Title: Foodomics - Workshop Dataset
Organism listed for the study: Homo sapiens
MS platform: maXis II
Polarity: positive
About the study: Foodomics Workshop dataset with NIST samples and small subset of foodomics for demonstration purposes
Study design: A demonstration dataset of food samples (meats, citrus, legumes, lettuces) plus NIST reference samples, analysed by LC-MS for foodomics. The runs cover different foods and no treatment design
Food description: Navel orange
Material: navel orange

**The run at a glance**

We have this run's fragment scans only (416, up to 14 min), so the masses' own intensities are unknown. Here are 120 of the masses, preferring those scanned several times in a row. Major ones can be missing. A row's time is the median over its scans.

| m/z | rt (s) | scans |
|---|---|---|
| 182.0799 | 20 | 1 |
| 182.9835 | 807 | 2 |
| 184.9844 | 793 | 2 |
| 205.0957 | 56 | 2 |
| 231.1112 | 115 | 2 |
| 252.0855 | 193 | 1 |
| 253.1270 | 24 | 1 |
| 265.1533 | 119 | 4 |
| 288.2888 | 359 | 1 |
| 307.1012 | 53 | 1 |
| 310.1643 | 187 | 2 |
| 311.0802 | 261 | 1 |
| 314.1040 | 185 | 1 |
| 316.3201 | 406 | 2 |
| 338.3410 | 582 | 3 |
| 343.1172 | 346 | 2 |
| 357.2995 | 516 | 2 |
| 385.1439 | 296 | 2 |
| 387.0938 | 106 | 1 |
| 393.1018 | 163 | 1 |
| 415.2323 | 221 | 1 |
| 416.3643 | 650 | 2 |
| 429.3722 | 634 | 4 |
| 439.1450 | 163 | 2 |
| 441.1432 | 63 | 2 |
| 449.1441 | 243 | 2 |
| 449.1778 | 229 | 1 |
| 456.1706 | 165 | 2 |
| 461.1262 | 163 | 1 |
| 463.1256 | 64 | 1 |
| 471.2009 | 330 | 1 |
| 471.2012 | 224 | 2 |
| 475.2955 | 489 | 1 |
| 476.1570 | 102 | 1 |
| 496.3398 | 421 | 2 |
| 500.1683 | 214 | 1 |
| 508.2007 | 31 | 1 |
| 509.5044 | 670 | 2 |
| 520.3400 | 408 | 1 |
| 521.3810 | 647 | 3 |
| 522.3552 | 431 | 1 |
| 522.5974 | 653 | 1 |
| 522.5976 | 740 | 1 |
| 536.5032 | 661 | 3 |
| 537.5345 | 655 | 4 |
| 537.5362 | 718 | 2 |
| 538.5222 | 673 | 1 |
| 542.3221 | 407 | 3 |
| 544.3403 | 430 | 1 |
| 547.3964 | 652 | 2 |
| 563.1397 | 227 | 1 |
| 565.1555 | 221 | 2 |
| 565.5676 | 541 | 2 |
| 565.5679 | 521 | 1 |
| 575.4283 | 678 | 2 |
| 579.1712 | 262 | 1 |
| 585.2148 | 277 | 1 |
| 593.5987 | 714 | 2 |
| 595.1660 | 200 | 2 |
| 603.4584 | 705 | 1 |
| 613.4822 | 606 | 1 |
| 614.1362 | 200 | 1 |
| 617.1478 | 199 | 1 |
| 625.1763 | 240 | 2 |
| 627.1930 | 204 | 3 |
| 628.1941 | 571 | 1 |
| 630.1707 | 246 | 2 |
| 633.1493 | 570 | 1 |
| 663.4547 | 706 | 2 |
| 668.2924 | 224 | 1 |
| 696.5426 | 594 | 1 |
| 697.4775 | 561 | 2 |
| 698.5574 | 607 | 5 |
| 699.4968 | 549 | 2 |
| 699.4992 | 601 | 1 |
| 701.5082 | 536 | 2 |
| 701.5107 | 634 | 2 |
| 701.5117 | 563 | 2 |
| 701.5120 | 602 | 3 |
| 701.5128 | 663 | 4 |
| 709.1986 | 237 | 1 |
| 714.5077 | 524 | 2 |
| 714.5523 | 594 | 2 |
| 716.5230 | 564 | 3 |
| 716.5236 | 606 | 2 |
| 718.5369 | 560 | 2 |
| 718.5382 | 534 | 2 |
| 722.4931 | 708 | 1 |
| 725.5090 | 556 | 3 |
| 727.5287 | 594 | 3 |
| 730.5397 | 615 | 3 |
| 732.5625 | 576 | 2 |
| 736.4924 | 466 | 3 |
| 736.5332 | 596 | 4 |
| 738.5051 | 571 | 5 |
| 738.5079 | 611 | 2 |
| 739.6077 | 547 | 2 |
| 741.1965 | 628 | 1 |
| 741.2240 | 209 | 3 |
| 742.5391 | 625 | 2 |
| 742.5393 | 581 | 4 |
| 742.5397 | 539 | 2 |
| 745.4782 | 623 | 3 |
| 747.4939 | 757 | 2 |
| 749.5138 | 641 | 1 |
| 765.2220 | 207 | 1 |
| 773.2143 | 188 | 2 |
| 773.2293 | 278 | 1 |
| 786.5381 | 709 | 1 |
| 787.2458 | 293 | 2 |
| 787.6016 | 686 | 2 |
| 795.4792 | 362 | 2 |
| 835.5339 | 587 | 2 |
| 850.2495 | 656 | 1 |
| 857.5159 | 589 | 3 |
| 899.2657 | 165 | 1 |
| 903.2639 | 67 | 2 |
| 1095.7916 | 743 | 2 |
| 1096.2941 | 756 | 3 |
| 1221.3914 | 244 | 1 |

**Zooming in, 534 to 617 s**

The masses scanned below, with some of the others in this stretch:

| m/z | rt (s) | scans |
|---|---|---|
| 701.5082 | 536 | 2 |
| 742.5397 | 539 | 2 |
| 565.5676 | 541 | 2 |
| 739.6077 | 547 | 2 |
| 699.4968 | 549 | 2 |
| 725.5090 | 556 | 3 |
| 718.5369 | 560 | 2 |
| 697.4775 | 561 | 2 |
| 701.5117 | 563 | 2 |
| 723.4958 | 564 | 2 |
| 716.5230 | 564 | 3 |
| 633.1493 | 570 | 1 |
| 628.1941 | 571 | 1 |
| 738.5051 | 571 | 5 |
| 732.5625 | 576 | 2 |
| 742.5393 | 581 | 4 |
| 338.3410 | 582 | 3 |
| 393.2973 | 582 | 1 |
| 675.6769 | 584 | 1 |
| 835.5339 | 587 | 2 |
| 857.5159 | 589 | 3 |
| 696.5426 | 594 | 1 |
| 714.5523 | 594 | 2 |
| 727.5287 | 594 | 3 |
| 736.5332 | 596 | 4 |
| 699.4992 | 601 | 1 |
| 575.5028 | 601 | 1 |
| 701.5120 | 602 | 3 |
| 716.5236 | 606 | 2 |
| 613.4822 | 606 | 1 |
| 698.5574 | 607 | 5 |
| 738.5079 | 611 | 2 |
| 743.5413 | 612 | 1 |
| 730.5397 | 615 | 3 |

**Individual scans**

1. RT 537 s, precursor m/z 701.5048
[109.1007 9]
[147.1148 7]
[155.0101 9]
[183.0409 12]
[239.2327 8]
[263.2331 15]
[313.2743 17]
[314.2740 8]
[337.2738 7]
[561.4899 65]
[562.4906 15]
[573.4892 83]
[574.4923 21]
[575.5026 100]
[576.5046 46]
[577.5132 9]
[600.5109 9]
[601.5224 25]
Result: Ion C39H74O8P+, likely [M+H]+ of C39H73O8P; structure open.

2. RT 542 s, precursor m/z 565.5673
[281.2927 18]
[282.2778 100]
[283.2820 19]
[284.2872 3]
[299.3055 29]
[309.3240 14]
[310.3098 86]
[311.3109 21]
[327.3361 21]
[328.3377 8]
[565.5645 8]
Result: [M+H]+ of C36H72N2O2; a weak lead is N-[2-(hexadecanoylamino)ethyl]octadecanamide, CCCCCCCCCCCCCCCCCC(=O)NCCNC(=O)CCCCCCCCCCCCCCC or something close to it. Class: Fatty Acyls.
Assigned peaks: m/z 281.2927 C18H37N2+; m/z 282.2778 C18H36NO+; m/z 299.3055 C18H39N2O+; m/z 309.3240 C20H41N2+; m/z 310.3098 C20H40NO+; m/z 327.3361 C20H43N2O+; m/z 565.5645 C36H73N2O2+ (precursor)
Candidates for C36H72N2O2 [M+H]+, with the chance of each: N-[2-(hexadecanoylamino)ethyl]octadecanamide, CCCCCCCCCCCCCCCCCC(=O)NCCNC(=O)CCCCCCCCCCCCCCC, p=43%; other, p=57%

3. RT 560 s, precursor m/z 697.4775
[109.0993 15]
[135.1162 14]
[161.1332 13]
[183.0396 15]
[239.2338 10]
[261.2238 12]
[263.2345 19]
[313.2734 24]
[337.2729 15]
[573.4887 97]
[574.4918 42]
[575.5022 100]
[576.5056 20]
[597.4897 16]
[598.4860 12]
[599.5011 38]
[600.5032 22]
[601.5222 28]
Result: Small ions: 135.1162 C10H15+.

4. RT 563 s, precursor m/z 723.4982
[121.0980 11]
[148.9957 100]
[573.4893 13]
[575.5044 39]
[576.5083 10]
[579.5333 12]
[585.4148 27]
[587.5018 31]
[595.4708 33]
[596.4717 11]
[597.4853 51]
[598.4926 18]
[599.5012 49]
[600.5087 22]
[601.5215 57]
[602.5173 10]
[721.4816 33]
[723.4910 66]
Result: Ion formula probably C39H73NaO8P+. Another ion of the same compound would help confirm this.
Assigned peaks: m/z 148.9957 C2H7NaO4P+; m/z 579.5333 C37H71O4+; m/z 587.5018 C38H67O4+; m/z 598.4926 C37H67NaO4+•; m/z 723.4910 C39H73NaO8P+ (precursor)

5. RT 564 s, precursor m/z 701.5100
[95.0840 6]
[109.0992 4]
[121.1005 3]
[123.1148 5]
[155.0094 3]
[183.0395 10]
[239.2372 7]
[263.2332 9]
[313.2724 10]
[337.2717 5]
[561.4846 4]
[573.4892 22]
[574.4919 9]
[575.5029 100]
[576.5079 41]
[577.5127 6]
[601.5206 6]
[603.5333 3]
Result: Ion C39H74O8P+, likely [M+H]+ of C39H73O8P; structure open. Class: Glycerophospholipids.
Assigned peaks: m/z 95.0840 C7H11+; m/z 109.0992 C8H13+; m/z 123.1148 C9H15+; m/z 183.0395 C5H12O5P+; m/z 263.2332 C18H31O+; m/z 313.2724 C19H37O3+; m/z 337.2717 C21H37O3+; m/z 575.5029 C37H67O4+

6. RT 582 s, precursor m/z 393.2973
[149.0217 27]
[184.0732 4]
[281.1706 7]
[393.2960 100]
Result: Ion formula probably C22H42NaO4+.

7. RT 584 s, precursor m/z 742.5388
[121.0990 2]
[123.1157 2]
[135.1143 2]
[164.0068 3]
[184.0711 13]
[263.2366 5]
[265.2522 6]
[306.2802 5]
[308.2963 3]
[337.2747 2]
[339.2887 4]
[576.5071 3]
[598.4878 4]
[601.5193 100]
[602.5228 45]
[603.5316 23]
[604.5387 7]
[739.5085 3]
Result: The ion is C41H77NO8P+.

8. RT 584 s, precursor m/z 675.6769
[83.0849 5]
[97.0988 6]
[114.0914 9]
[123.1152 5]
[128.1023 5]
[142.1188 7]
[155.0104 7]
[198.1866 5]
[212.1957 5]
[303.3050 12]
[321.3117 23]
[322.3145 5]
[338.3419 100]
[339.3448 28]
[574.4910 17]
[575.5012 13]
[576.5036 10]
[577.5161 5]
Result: Ion formula probably C44H87N2O2+. Another ion of the same compound would help confirm this.

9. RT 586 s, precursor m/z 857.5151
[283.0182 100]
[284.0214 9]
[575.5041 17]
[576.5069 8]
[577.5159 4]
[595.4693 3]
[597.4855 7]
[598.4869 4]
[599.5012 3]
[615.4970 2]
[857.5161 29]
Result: Ion C43H79NaO13P+, likely [M+Na]+ of C43H79O13P; structure open. Class: Glycerophospholipids.

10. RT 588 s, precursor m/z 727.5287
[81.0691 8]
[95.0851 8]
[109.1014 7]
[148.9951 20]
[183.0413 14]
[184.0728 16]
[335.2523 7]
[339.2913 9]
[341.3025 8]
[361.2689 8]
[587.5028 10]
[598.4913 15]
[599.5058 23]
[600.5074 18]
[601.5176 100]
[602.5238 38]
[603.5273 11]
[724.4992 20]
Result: [M+H]+ of C41H75O8P; a weak lead is CCCCCC=CCC=CCCCCCCCC(=O)OC(COC(=O)CCCCCCCC=CCCCCCCCC)COP(=O)(O)OCC or something close to it.
Assigned peaks: m/z 81.0691 C6H9+; m/z 95.0851 C7H11+; m/z 109.1014 C8H13+; m/z 341.3025 C21H41O3+; m/z 361.2689 C23H37O3+; m/z 587.5028 C38H67O4+; m/z 598.4913 C39H66O4+•; m/z 600.5074 C39H68O4+•; m/z 601.5176 C39H69O4+

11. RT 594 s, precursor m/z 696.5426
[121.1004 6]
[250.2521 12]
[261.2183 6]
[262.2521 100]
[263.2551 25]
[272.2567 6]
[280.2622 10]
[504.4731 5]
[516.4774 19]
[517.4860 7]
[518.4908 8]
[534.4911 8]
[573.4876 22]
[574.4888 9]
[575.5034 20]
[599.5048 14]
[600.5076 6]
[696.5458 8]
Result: A weak lead: HexCer 34:3;O2, C40H73NO8, [M+H]+.
Assigned peaks: m/z 121.1004 C9H13+; m/z 250.2521 C17H32N+; m/z 261.2183 C18H29O+; m/z 262.2521 C18H32N+; m/z 272.2567 C16H34NO2+; m/z 280.2622 C18H34NO+; m/z 504.4731 C33H62NO2+; m/z 516.4774 C34H62NO2+; m/z 518.4908 C34H64NO2+; m/z 573.4876 C37H65O4+; m/z 575.5034 C37H67O4+

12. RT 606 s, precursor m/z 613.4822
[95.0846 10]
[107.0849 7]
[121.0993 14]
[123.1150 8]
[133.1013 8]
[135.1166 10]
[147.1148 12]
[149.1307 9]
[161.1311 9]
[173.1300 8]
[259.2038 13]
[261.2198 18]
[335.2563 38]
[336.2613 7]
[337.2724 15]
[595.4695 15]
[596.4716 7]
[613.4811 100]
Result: The ion is C39H65O5+. Class: Glycerolipids.
Assigned peaks: m/z 95.0846 C7H11+; m/z 107.0849 C8H11+; m/z 121.0993 C9H13+; m/z 123.1150 C9H15+; m/z 133.1013 C10H13+; m/z 135.1166 C10H15+; m/z 147.1148 C11H15+; m/z 149.1307 C11H17+; m/z 161.1311 C12H17+; m/z 173.1300 C13H17+; m/z 259.2038 C18H27O+; m/z 261.2198 C18H29O+; m/z 335.2563 C21H35O3+; m/z 337.2724 C21H37O3+; m/z 595.4695 C39H63O4+ (loss of H2O); m/z 613.4811 C39H65O5+ (precursor)

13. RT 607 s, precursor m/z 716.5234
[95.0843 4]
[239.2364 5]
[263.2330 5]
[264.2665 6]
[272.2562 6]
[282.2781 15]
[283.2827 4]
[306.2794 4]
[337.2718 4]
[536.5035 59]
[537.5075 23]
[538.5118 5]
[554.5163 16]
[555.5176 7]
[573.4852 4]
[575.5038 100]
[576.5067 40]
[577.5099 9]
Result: Level 3: PE 34:2 | C39H74NO8P | [M+H]+.
Assigned peaks: m/z 95.0843 C7H11+; m/z 239.2364 C16H31O+; m/z 263.2330 C18H31O+; m/z 264.2665 C18H34N+; m/z 272.2562 C16H34NO2+; m/z 282.2781 C18H36NO+; m/z 337.2718 C21H37O3+; m/z 573.4852 C37H65O4+

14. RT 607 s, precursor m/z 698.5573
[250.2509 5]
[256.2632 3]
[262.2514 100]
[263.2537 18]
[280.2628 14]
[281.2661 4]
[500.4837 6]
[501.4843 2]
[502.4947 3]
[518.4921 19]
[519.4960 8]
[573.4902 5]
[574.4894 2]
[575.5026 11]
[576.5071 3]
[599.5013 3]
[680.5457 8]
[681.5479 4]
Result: Ion C40H76NO8+, likely [M+H]+ of C40H75NO8; structure open. Class: Sphingolipids.
Assigned peaks: m/z 250.2509 C17H32N+; m/z 262.2514 C18H32N+; m/z 280.2628 C18H34NO+; m/z 518.4921 C34H64NO2+; m/z 575.5026 C37H67O4+; m/z 680.5457 C40H74NO7+ (loss of H2O)

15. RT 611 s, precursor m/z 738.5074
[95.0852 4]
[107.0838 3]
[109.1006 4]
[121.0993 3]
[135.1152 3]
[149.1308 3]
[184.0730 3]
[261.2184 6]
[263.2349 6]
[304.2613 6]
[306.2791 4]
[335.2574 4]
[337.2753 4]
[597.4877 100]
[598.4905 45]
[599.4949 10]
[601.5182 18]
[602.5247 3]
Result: Appears at about the same time as scan 13, and together they fit one molecule, C39H74NO8P, as [M+H]+ there and [M+Na]+ here. From this scan alone: PE 36:5, C41H72NO8P, [M+H]+; phosphatidylethanolamine by its class-specific fragments.
Assigned peaks: m/z 261.2184 C18H29O+; m/z 263.2349 C18H31O+; m/z 304.2613 C20H34NO+; m/z 306.2791 C20H36NO+; m/z 597.4877 C39H65O4+; m/z 601.5182 C39H69O4+

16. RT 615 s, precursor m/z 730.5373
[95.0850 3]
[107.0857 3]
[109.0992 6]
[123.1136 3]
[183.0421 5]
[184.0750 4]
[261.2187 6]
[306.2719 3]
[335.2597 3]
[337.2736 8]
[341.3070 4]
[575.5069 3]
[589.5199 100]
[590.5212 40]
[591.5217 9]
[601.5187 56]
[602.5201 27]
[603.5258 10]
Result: phosphatidylethanolamine; PE 35:2; C40H76NO8P; [M+H]+.
Assigned peaks: m/z 109.0992 C8H13+; m/z 183.0421 C12H7O2+; m/z 261.2187 C18H29O+; m/z 601.5187 C39H69O4+

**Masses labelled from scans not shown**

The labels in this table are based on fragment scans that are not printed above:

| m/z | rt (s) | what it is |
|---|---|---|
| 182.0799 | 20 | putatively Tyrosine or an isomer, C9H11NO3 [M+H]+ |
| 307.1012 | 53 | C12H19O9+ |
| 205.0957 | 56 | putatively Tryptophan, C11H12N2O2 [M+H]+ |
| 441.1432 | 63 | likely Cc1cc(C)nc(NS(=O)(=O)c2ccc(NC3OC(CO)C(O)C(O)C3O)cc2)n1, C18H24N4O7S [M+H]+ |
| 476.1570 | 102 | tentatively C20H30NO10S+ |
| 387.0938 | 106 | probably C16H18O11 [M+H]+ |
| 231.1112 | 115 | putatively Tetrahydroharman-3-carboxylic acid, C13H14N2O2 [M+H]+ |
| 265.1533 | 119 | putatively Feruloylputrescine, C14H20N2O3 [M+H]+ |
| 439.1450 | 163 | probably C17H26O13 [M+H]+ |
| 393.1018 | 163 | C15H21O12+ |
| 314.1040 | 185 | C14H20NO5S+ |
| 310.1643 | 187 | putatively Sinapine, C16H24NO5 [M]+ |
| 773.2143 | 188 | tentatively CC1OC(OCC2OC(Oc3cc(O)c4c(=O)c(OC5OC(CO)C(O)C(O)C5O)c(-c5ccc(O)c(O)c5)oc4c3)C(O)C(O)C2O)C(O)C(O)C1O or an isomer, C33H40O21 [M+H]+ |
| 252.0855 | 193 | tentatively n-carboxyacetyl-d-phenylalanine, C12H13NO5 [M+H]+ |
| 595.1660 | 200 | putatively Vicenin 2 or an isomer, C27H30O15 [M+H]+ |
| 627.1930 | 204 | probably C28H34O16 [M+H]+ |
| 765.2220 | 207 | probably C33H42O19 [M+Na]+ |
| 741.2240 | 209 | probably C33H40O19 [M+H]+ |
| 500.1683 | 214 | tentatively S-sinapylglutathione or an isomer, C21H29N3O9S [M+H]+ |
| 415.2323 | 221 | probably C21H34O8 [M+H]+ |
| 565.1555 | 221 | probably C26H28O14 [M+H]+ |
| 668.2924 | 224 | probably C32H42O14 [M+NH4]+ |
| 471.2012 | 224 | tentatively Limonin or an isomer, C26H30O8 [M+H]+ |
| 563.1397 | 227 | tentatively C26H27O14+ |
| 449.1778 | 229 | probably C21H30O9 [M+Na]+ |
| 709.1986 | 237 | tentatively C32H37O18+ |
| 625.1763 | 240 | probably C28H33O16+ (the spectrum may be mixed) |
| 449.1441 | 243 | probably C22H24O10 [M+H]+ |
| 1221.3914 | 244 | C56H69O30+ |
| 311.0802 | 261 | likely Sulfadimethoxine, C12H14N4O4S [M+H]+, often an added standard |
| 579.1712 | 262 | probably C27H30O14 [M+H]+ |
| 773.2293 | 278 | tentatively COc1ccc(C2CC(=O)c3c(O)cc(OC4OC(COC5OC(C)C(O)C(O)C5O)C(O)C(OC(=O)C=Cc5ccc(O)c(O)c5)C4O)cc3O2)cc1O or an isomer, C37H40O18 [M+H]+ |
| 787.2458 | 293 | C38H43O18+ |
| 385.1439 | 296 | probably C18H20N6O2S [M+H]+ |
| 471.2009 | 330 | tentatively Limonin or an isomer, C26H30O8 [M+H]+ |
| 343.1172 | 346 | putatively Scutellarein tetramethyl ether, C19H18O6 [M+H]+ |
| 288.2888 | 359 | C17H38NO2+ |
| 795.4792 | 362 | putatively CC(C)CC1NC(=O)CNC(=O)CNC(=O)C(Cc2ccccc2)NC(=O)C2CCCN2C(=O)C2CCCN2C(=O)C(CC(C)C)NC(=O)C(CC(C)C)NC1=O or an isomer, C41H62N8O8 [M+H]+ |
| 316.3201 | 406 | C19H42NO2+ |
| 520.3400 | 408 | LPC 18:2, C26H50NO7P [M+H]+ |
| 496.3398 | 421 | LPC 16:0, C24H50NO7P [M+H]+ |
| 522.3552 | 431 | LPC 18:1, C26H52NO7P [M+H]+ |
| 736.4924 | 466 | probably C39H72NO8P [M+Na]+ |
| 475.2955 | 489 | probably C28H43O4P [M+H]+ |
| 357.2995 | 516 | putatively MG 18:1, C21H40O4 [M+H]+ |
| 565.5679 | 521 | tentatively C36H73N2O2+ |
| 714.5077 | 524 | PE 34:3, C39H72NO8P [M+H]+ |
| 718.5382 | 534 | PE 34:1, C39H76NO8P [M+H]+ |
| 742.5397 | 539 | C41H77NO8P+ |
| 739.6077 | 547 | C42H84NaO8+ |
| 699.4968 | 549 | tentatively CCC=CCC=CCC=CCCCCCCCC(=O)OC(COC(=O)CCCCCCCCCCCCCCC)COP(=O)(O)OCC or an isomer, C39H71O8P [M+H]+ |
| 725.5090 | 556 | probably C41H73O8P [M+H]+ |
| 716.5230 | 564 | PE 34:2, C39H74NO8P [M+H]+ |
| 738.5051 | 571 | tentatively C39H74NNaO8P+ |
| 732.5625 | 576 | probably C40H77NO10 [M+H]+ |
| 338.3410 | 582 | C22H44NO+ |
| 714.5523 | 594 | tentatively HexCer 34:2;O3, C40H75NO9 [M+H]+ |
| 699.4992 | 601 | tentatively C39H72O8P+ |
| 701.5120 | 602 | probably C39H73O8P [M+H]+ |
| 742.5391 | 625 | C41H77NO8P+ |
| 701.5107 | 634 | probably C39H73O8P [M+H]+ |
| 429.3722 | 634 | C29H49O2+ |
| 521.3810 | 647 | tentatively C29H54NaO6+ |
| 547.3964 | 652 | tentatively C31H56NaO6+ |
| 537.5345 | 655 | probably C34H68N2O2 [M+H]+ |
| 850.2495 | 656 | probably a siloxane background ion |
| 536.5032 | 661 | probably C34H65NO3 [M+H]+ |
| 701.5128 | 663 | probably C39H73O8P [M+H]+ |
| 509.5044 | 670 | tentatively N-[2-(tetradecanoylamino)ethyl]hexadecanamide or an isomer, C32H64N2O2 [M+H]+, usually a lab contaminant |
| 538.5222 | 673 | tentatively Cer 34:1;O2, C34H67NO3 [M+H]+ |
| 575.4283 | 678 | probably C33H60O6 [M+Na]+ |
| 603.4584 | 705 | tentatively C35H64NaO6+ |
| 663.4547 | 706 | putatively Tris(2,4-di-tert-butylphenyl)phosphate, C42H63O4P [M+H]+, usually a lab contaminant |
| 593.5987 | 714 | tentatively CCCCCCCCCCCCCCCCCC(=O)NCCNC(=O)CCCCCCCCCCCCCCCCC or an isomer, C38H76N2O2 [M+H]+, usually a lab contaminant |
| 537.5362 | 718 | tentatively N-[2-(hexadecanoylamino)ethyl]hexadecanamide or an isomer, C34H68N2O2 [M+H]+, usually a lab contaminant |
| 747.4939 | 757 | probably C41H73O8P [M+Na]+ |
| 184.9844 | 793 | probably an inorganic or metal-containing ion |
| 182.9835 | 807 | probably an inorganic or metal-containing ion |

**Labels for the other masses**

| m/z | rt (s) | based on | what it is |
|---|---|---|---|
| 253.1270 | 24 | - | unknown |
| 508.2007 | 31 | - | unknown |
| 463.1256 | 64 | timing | probably [M+Na]+ of the molecule that gives 441.1432 (C18H24N4O7S) |
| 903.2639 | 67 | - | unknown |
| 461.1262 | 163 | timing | probably [M+Na]+ of the molecule that gives 439.1450 (C17H26O13) |
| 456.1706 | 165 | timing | probably [M+NH4]+ of the molecule that gives 439.1450 (C17H26O13) |
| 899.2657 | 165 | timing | probably [2M+Na]+ of the molecule that gives 439.1450 (C17H26O13) |
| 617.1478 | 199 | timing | probably [M+Na]+ of the molecule that gives 595.1660 (putatively Vicenin 2 or an isomer) |
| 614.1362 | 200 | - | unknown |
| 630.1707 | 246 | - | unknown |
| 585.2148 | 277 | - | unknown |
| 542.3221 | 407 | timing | probably [M+Na]+ of the molecule that gives 520.3400 (LPC 18:2) |
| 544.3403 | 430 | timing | probably [M+Na]+ of the molecule that gives 522.3552 (LPC 18:1) |
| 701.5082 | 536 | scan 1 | probably C39H73O8P [M+H]+ |
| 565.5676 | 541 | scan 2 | tentatively N-[2-(hexadecanoylamino)ethyl]octadecanamide or an isomer, C36H72N2O2 [M+H]+, usually a lab contaminant |
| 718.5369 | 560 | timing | probably [M+NH4]+ of the molecule that gives 701.5117 (C39H73O8P) |
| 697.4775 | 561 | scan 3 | unknown |
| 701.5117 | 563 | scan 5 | probably C39H73O8P [M+H]+ |
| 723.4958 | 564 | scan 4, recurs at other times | tentatively C39H73NaO8P+ (perhaps background, or a peak's tail) |
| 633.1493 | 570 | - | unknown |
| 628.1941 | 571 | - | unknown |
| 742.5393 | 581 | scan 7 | probably C41H77NO8P+ |
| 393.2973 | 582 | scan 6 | tentatively C22H42NaO4+ |
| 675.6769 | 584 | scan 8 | tentatively C44H87N2O2+ |
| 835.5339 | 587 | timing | probably [M+H]+ of the molecule that gives 857.5159 (C43H79O13P) |
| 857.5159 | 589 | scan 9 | probably C43H79O13P [M+Na]+ |
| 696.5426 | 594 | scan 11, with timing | tentatively HexCer 34:3;O2, C40H73NO8 [M+H]+, though it may just be [M+H-H2O]+ of the molecule that gives 714.5523 (tentatively HexCer 34:2;O3) |
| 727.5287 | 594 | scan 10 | tentatively CCCCCC=CCC=CCCCCCCCC(=O)OC(COC(=O)CCCCCCCC=CCCCCCCCC)COP(=O)(O)OCC or an isomer, C41H75O8P [M+H]+ |
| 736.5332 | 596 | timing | probably [M+Na]+ of the molecule that gives 714.5523 (tentatively HexCer 34:2;O3) |
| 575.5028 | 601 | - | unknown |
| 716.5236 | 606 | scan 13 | PE 34:2, C39H74NO8P [M+H]+ |
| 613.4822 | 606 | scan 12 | C39H65O5+ |
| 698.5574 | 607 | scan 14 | probably C40H75NO8 [M+H]+ |
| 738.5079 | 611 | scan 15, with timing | PE 36:5, C41H72NO8P [M+H]+, though it may just be [M+Na]+ of the molecule that gives 716.5236 (PE 34:2) |
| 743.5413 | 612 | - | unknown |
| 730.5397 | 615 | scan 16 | PE 35:2, C40H76NO8P [M+H]+ |
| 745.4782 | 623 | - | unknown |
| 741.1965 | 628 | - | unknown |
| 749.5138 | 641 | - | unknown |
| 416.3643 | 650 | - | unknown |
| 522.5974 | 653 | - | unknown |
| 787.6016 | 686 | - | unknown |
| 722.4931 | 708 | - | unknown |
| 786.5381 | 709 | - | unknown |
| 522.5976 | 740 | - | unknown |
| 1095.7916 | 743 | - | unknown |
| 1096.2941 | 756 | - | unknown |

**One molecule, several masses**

- At 63 s, 2 masses probably come from one molecule, likely Cc1cc(C)nc(NS(=O)(=O)c2ccc(NC3OC(CO)C(O)C(O)C3O)cc2)n1 (C18H24N4O7S): 441.1432 [M+H]+ and 463.1256 [M+Na]+.
- At 163 s, 4 masses probably come from one molecule, C17H26O13: 439.1450 [M+H]+, 461.1262 [M+Na]+, 456.1706 [M+NH4]+ and 899.2657 [2M+Na]+.
- At 200 s, 2 masses probably come from one molecule, putatively Vicenin 2 or an isomer (C27H30O15): 595.1660 [M+H]+ and 617.1478 [M+Na]+.
- At 408 s, 2 masses probably come from one molecule, LPC 18:2 (C26H50NO7P): 520.3400 [M+H]+ and 542.3221 [M+Na]+.
- At 431 s, 2 masses probably come from one molecule, LPC 18:1 (C26H52NO7P): 522.3552 [M+H]+ and 544.3403 [M+Na]+.
- At 563 s, 2 masses probably come from one molecule, C39H73O8P: 701.5117 [M+H]+ and 718.5369 [M+NH4]+.
- At 589 s, 2 masses probably come from one molecule, C43H79O13P: 857.5159 [M+Na]+ and 835.5339 [M+H]+.
- At 594 s, 2 masses probably come from one molecule, tentatively HexCer 34:2;O3 (C40H75NO9): 714.5523 [M+H]+ and 736.5332 [M+Na]+.